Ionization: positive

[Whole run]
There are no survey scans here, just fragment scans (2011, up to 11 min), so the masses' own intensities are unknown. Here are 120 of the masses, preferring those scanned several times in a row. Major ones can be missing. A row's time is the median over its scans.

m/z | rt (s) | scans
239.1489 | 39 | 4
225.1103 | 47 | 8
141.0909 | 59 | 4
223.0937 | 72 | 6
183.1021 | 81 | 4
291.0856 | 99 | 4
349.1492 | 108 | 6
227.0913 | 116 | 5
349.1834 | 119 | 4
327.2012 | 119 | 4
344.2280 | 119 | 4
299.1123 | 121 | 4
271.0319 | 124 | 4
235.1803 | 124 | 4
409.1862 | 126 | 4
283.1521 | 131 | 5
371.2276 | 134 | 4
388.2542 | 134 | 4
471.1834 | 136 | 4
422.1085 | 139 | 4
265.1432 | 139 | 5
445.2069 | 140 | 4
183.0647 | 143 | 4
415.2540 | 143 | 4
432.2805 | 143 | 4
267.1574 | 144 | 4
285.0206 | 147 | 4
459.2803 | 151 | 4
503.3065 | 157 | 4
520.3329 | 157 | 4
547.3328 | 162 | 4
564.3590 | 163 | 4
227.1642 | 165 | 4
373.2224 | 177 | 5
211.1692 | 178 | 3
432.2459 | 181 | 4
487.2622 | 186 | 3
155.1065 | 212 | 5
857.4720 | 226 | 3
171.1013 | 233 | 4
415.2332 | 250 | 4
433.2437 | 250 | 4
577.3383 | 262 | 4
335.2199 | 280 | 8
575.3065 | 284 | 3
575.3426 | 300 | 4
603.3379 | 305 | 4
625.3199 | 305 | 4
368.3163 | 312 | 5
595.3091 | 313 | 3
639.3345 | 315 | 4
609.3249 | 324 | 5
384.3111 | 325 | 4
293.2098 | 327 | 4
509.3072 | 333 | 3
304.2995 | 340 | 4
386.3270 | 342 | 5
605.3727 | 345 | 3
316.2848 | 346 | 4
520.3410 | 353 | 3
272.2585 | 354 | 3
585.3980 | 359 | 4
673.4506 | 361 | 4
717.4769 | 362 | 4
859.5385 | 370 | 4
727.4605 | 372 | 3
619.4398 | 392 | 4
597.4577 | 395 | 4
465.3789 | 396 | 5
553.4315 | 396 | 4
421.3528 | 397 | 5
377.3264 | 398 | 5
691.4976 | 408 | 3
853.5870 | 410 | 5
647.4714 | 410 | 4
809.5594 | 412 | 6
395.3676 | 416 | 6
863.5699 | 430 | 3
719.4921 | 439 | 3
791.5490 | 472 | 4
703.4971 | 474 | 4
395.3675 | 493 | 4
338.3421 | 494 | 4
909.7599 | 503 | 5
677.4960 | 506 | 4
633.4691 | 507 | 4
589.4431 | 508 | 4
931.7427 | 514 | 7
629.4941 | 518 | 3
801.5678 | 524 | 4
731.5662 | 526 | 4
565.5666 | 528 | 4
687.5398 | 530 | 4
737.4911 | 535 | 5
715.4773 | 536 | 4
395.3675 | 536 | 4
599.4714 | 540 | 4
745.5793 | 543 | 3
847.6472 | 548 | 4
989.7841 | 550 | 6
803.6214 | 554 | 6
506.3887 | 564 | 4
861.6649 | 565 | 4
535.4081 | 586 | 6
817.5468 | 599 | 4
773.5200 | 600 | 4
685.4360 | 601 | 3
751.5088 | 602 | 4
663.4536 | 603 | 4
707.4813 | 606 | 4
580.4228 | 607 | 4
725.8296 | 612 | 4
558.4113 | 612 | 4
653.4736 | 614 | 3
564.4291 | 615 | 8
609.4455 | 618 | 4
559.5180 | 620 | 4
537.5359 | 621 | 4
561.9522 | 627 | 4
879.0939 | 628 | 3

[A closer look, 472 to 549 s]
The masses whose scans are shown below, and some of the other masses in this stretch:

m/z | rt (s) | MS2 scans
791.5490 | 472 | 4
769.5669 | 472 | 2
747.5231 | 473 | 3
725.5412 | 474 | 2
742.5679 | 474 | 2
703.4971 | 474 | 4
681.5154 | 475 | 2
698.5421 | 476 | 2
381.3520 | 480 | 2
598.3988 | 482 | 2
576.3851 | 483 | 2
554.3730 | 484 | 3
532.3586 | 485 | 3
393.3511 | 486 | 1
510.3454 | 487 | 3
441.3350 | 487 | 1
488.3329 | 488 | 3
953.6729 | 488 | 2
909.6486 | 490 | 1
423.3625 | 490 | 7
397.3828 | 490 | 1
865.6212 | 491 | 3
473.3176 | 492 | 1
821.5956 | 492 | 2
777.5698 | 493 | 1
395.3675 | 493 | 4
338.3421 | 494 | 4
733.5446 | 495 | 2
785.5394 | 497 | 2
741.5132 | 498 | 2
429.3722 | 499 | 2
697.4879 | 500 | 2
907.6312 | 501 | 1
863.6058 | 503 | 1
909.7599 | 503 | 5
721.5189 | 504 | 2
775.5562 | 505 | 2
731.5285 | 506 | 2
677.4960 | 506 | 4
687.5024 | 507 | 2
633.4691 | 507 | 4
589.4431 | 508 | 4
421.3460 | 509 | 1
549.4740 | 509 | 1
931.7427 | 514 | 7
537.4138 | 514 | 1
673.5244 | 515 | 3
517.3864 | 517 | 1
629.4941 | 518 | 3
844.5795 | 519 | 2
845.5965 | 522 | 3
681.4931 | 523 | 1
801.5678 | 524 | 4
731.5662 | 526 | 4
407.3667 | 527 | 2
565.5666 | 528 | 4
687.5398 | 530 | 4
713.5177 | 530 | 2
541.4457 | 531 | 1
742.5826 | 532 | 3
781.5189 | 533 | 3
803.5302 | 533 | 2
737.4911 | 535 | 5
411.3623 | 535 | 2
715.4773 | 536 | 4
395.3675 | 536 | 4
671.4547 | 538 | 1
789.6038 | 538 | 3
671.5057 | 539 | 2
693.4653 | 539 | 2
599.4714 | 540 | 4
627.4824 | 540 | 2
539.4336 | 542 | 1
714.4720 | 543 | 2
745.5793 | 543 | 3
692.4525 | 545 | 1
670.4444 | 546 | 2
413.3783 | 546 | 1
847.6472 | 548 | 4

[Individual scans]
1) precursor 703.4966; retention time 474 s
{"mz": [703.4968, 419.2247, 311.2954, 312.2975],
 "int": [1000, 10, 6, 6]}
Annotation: [M+Na]+ of C36H72O11; a weak lead is CCCCCCCCCCCCCCCCCC(=O)OCCOCCOCCOCCOCCOCCOCCOCCOCCO or something close to it. Estimated probability 0.51.
Annotated peaks:
- 703.4968 = C36H72NaO11+ precursor
- 419.2247 = C18H36NaO9+
- 311.2954 = C20H39O2+

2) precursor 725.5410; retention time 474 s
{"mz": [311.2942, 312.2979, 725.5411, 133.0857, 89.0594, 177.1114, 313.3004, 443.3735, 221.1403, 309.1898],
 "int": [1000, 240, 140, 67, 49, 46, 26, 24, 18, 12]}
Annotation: [M+H]+ of C38H76O12; a weak lead is CCCCCCCCCCCCCCCCCC(=O)OCCOCCOCCOCCOCCOCCOCCOCCOCCOCCO or something close to it. Estimated probability 0.58.
Annotated peaks:
- 725.5411 = C38H77O12+ precursor
- 311.2942 = C20H39O2+
- 177.1114 = C8H17O4+
- 133.0857 = C6H13O3+
- 89.0594 = C4H9O2+

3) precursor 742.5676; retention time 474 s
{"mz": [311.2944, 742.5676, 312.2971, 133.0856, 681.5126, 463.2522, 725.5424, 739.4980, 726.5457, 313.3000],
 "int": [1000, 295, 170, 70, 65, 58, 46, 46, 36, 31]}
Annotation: Elutes with scan 2, and together they fit one molecule, C38H76O12, as [M+H]+ there and [M+NH4]+ here. [M+NH4]+ of C38H76O12; a weak lead is CCCCCCCCCCCCCCCCCC(=O)OCCOCCOCCOCCOCCOCCOCCOCCOCCOCCO or something close to it. Estimated probability 0.68. Likely class: Fatty Acyls.
Annotated peaks:
- 742.5676 = C38H80NO12+ precursor
- 725.5424 = C38H77O12+
- 681.5126 = C36H73O11+
- 311.2944 = C20H39O2+
- 133.0856 = C6H13O3+

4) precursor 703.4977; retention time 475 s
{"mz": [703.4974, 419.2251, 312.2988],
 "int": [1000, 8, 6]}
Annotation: Ion C36H72NaO11+, likely [M+Na]+ of C36H72O11; structure open. Estimated probability 0.91. Likely class: Fatty Acyls. This scan alone may not settle the call.
Ranked candidates for C36H72O11 [M+Na]+:
- CCCCCCCCCCCCCCCCCC(=O)OCCOCCOCCOCCOCCOCCOCCOCCOCCO (0.43)
- other (0.57)
Annotated peaks:
- 703.4974 = C36H72NaO11+ precursor
- 419.2251 = C18H36NaO9+

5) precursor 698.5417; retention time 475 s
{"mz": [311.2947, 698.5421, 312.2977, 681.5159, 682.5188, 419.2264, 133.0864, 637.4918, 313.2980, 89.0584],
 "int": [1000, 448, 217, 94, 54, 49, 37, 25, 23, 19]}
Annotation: Comes out with scan 1, and the two masses fit one molecule, C36H72O11, as [M+Na]+ there and [M+NH4]+ here. Likely CCCCCCCCCCCCCCCCCC(=O)OCCOCCOCCOCCOCCOCCOCCOCCOCCO or a close isomer (C36H72O11, [M+NH4]+). Estimated probability 0.70. Likely class: Fatty Acyls.
Annotated peaks:
- 698.5421 = C36H76NO11+ precursor
- 681.5159 = C36H73O11+
- 311.2947 = C20H39O2+

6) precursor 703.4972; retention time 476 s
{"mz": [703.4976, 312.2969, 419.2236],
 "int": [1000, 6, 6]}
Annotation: Comes out with scan 5, and the two masses fit one molecule, C36H72O11, as [M+NH4]+ there and [M+Na]+ here. The ion is then C36H72NaO11+.

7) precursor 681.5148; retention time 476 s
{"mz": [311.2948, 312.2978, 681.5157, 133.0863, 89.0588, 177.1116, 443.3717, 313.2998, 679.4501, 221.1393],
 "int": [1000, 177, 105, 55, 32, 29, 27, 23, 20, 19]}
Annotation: Appears at about the same time as scan 5, and the two masses fit one molecule, C36H72O11, as [M+NH4]+ there and [M+H]+ here. [M+H]+ of C36H72O11; a weak lead is CCCCCCCCCCCCCCCCCC(=O)OCCOCCOCCOCCOCCOCCOCCOCCOCCO or something close to it. Estimated probability 0.68. Likely class: Fatty Acyls.
Annotated peaks:
- 681.5157 = C36H73O11+ precursor
- 311.2948 = C20H39O2+
- 133.0863 = C6H13O3+

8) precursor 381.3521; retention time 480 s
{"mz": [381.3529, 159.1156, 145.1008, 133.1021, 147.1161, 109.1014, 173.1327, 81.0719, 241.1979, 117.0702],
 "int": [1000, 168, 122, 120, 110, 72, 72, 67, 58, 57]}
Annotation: Composition C28H45+; not identified further. Estimated probability 0.97. Likely class: Steroids and steroid derivatives.
Annotated peaks:
- 381.3529 = C28H45+ precursor
- 173.1327 = C13H17+
- 159.1156 = C12H15+
- 147.1161 = C11H15+
- 145.1008 = C11H13+
- 117.0702 = C9H9+
- 109.1014 = C8H13+

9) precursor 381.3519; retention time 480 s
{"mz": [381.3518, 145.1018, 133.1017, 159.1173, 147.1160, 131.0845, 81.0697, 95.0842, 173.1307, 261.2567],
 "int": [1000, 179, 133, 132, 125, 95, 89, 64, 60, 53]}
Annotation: Best ion formula, uncertain: C28H45+. Estimated probability 0.67.
Annotated peaks:
- 381.3518 = C28H45+ precursor
- 261.2567 = C19H33+
- 159.1173 = C12H15+
- 147.1160 = C11H15+
- 145.1018 = C11H13+
- 133.1017 = C10H13+
- 131.0845 = C10H11+
- 81.0697 = C6H9+

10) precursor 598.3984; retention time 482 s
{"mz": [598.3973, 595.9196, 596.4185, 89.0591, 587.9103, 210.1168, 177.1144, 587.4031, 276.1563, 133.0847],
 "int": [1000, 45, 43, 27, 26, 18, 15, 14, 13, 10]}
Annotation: Small ions: 89.0591 C4H9O2+. No formula scored well. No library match.

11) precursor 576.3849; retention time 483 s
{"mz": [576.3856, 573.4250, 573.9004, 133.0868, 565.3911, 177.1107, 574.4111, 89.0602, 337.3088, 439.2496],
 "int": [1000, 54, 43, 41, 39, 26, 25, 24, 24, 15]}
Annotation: Small ions: 89.0602 C4H9O2+. No formula scored well. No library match.

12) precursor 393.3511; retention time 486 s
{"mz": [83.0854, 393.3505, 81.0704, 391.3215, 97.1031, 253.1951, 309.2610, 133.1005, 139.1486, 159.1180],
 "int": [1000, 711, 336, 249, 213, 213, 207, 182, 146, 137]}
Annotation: Best ion formula, uncertain: C29H45+. Estimated probability 0.61.
Annotated peaks:
- 393.3505 = C29H45+ precursor
- 253.1951 = C19H25+
- 139.1486 = C10H19+
- 133.1005 = C10H13+
- 83.0854 = C6H11+
- 81.0704 = C6H9+

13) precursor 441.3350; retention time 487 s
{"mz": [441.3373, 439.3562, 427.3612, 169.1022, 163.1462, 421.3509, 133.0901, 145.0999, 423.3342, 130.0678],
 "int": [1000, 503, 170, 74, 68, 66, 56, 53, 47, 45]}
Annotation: No formula scored well. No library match.

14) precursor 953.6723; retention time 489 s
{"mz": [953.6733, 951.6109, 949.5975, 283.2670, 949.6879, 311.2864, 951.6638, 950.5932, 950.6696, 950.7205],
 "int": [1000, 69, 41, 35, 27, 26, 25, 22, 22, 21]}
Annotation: Best ion formula, uncertain: C48H98NaO16+. This ion alone may not settle the call.

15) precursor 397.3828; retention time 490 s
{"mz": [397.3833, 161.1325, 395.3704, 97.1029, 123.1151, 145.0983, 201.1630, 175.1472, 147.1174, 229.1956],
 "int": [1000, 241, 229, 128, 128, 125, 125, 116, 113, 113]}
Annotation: Composition C29H49+; not identified further.

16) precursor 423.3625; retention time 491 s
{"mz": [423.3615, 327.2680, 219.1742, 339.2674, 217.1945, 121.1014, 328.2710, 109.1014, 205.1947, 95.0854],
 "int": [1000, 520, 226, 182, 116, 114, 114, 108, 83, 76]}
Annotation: Ion C30H47O+, likely [M+H]+ of C30H46O; structure open. Estimated probability 0.85.
Annotated peaks:
- 423.3615 = C30H47O+ precursor
- 339.2674 = C24H35O+
- 327.2680 = C23H35O+
- 219.1742 = C15H23O+
- 217.1945 = C16H25+
- 205.1947 = C15H25+
- 121.1014 = C9H13+
- 109.1014 = C8H13+
- 95.0854 = C7H11+

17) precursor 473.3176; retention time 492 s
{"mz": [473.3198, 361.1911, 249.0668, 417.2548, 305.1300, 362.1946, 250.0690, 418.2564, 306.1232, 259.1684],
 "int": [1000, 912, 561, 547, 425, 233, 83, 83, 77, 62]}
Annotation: Ion C29H46O3P+, likely [M+H]+ of C29H45O3P; structure open. Estimated probability 0.90. Likely class: Benzene and substituted derivatives.
Ranked candidates for C29H45O3P [M+H]+:
- CC(C)(C)c1ccc(OP(C)(=O)Oc2ccc(C(C)(C)C)cc2C(C)(C)C)c(C(C)(C)C)c1 (0.25)
- bis(2,4-ditert-butylphenyl) methyl phosphite, COP(Oc1ccc(C(C)(C)C)cc1C(C)(C)C)Oc1ccc(C(C)(C)C)cc1C(C)(C)C (0.14)
- Cc1cc(C(C)(C)C)c(OP(O)Oc2ccc(C(C)(C)C)cc2C(C)(C)C)c(C(C)(C)C)c1 (0.11)
- other (0.50)
Annotated peaks:
- 473.3198 = C29H46O3P+ precursor
- 417.2548 = C25H38O3P+
- 361.1911 = C21H30O3P+
- 305.1300 = C17H22O3P+
- 249.0668 = C13H14O3P+

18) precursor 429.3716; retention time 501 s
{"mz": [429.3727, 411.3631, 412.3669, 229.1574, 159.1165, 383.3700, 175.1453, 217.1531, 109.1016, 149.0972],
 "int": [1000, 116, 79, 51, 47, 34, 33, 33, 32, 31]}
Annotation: Composition C29H49O2+; not identified further. Estimated probability 0.97.
Annotated peaks:
- 429.3727 = C29H49O2+ precursor
- 412.3669 = C29H48O+•
- 411.3631 = C29H47O+
- 229.1574 = C16H21O+
- 159.1165 = C12H15+
- 109.1016 = C8H13+

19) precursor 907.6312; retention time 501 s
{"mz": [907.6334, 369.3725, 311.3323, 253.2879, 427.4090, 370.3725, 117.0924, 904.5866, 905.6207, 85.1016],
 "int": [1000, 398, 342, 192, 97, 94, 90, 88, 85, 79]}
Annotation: Small ions: 85.1016 C6H13+. No formula scored well. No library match.

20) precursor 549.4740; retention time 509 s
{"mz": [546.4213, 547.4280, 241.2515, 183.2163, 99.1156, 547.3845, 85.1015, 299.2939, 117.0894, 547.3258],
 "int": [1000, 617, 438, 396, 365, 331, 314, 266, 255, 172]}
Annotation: Small ions: 85.1015 C6H13+. No formula scored well. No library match.

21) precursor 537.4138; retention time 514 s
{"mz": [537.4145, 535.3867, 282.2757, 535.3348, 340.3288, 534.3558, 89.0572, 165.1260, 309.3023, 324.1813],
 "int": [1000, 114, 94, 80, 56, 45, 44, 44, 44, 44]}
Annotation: No formula scored well. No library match.

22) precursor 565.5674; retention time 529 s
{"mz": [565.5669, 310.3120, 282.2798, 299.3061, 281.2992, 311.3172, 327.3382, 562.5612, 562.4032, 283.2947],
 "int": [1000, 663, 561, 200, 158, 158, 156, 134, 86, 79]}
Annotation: Best ion formula, uncertain: C36H73N2O2+.

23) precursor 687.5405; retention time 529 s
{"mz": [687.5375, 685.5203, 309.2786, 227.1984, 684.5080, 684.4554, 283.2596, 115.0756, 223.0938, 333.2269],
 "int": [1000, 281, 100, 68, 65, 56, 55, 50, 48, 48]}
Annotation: Small ions: 115.0756 C6H11O2+. No formula scored well. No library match.

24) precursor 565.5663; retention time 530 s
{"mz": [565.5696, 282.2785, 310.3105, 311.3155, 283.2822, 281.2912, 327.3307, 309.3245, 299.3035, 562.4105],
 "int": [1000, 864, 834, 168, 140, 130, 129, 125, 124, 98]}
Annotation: Candidate ion formulas, none certain: C36H73N2O2+ 0.31. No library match.

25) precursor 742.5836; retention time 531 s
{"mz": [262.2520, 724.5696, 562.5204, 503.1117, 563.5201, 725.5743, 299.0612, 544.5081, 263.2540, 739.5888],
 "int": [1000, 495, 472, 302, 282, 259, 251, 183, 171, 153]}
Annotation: Losses from the precursor: H2O to 724.5696, C6H12O6 to 562.5204. No formula scored well. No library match.

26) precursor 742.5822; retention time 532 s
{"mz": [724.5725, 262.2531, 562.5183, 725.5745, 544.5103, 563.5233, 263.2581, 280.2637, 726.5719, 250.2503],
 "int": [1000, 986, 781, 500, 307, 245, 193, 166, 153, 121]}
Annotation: Ion C42H80NO9+, likely [M+H]+ of C42H79NO9; structure open. Estimated probability 0.96. Likely class: Sphingolipids.
Annotated peaks:
- 724.5725 = C42H78NO8+
- 562.5183 = C36H68NO3+
- 544.5103 = C36H66NO2+
- 280.2637 = C18H34NO+
- 262.2531 = C18H32N+

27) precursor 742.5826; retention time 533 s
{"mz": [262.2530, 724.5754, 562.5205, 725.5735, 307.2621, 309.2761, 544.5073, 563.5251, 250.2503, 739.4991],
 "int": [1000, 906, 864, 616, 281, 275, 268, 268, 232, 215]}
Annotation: Best ion formula, uncertain: C42H80NO9+. This scan alone may not settle the call.

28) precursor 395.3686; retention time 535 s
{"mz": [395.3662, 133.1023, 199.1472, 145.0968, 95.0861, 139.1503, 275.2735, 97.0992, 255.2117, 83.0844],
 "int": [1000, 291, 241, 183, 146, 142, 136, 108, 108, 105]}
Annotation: Best ion formula, uncertain: C29H47+. This scan alone may not settle the call.

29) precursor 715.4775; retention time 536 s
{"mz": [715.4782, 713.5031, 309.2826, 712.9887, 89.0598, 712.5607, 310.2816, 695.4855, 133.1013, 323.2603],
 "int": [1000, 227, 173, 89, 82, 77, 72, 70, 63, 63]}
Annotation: Small ions: 133.1013 C10H13+, 89.0598 C4H9O2+. No formula scored well. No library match.

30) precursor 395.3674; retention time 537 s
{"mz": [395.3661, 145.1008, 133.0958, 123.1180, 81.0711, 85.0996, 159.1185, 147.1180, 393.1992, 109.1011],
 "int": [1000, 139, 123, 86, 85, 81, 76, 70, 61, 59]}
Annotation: Composition C29H47+; not identified further.

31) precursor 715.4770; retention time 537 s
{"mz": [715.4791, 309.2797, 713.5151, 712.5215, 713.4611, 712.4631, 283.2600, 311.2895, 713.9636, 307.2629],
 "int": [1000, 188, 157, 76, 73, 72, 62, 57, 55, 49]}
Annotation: Best ion formula, uncertain: C42H67O9+.

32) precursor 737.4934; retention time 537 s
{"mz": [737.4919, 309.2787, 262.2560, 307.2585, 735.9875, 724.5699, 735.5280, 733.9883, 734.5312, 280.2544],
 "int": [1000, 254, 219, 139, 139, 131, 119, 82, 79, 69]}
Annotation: No formula scored well. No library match.

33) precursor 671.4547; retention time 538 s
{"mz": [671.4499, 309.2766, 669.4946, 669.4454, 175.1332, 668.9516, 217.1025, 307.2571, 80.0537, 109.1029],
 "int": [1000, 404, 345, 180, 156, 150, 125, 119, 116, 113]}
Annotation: No formula scored well. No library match.

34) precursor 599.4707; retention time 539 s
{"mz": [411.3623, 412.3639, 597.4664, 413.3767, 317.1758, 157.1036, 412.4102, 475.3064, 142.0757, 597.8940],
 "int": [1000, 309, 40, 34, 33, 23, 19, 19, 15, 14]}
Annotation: Composition C38H63O5+; not identified further. This scan alone may not settle the call. Estimated probability 0.91.
Annotated peaks:
- 411.3623 = C29H47O+

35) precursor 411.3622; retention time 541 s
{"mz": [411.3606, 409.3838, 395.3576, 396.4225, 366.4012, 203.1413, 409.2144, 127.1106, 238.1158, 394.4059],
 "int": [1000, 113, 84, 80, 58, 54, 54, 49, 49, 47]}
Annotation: Composition C29H47O+; not identified further. This scan alone may not settle the call.

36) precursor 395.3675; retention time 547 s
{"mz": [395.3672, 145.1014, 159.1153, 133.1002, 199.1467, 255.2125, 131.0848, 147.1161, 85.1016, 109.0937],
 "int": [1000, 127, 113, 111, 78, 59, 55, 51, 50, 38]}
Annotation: Best ion formula, uncertain: C29H47+.

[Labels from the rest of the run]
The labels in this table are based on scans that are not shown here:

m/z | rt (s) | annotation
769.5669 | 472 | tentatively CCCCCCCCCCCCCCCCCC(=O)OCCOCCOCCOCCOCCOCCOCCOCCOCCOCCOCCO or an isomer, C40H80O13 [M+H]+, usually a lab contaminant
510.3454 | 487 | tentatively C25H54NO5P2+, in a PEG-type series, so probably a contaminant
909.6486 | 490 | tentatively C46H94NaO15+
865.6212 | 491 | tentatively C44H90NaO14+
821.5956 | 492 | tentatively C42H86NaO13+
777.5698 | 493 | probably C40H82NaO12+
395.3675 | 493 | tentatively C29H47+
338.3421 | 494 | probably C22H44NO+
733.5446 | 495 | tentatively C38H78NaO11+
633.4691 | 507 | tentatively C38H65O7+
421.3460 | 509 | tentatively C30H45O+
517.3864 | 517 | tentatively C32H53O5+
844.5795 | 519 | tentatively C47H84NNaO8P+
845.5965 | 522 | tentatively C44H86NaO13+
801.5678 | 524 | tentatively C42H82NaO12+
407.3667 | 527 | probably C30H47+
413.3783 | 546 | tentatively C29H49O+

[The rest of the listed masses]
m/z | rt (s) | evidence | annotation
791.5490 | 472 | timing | probably [M+Na]+ of the molecule that gives 769.5669 (C40H80O13), usually a lab contaminant
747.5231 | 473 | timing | probably [M+Na]+ of the molecule that gives 725.5412 (C38H76O12), usually a lab contaminant
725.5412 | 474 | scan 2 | tentatively CCCCCCCCCCCCCCCCCC(=O)OCCOCCOCCOCCOCCOCCOCCOCCOCCOCCO or an isomer, C38H76O12 [M+H]+, usually a lab contaminant
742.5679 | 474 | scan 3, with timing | probably [M+NH4]+ of the molecule that gives 725.5412 (C38H76O12), usually a lab contaminant
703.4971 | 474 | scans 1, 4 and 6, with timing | probably [M+Na]+ of the molecule that gives 698.5421 (C36H72O11), usually a lab contaminant
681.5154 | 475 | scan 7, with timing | probably [M+H]+ of the molecule that gives 698.5421 (C36H72O11), usually a lab contaminant
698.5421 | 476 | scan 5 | likely CCCCCCCCCCCCCCCCCC(=O)OCCOCCOCCOCCOCCOCCOCCOCCOCCO or an isomer, C36H72O11 [M+NH4]+, usually a lab contaminant
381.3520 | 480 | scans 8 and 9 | C28H45+
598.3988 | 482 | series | probably an ethoxylated polymer, in a series 44.026 Da apart in neutral mass
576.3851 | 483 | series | probably an ethoxylated polymer, in a series 44.026 Da apart in neutral mass
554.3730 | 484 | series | probably an ethoxylated polymer, in a series 44.026 Da apart in neutral mass
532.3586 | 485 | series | probably an ethoxylated polymer, in a series 44.026 Da apart in neutral mass
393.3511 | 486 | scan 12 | tentatively C29H45+
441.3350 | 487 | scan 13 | unlabelled
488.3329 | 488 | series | probably an ethoxylated polymer, in a series 44.026 Da apart in neutral mass
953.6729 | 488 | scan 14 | tentatively C48H98NaO16+
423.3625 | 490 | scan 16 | probably C30H46O [M+H]+
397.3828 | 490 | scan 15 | probably C29H49+
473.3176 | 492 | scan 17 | probably C29H45O3P [M+H]+
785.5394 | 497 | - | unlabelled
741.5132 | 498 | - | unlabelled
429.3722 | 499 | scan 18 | C29H49O2+
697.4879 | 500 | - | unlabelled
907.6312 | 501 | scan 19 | unlabelled
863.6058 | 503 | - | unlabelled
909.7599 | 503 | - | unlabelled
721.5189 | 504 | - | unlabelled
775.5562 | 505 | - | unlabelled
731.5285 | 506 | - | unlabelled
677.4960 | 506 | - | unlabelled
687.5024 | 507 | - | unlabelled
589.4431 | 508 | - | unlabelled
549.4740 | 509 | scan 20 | unlabelled
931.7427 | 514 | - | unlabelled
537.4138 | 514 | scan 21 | unlabelled
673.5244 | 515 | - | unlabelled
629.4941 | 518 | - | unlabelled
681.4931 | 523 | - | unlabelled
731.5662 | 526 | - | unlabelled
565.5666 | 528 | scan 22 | tentatively C36H73N2O2+
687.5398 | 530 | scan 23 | unlabelled
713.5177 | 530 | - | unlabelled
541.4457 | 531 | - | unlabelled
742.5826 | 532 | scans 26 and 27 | probably C42H79NO9 [M+H]+
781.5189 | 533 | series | probably an ethoxylated polymer, in a series 44.026 Da apart in neutral mass
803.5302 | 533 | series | probably an ethoxylated polymer, in a series 44.026 Da apart in neutral mass
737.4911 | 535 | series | probably an ethoxylated polymer, in a series 44.026 Da apart in neutral mass
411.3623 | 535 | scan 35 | probably C29H47O+
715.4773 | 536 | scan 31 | tentatively C42H67O9+, in a PEG-type series, so probably a contaminant
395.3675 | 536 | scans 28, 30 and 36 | tentatively C29H47+
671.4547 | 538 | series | probably an ethoxylated polymer, in a series 44.026 Da apart in neutral mass
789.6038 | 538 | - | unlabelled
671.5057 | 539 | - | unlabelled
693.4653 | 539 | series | probably an ethoxylated polymer, in a series 44.026 Da apart in neutral mass
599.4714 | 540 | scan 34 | probably C38H63O5+
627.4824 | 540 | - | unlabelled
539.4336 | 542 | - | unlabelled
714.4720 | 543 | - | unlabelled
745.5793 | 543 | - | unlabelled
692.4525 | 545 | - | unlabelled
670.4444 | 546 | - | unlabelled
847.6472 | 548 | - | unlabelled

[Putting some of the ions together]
- At 472 s, 2 masses probably come from one molecule, tentatively CCCCCCCCCCCCCCCCCC(=O)OCCOCCOCCOCCOCCOCCOCCOCCOCCOCCOCCO or an isomer (C40H80O13), usually a lab contaminant: 769.5669 [M+H]+ and 791.5490 [M+Na]+.
- At 474 s, 3 masses probably come from one molecule, tentatively CCCCCCCCCCCCCCCCCC(=O)OCCOCCOCCOCCOCCOCCOCCOCCOCCOCCO or an isomer (C38H76O12), usually a lab contaminant: 725.5412 [M+H]+, 747.5231 [M+Na]+ and 742.5679 [M+NH4]+.
- At 476 s, 3 masses probably come from one molecule, likely CCCCCCCCCCCCCCCCCC(=O)OCCOCCOCCOCCOCCOCCOCCOCCOCCO or an isomer (C36H72O11), usually a lab contaminant: 698.5421 [M+NH4]+, 681.5154 [M+H]+ and 703.4971 [M+Na]+.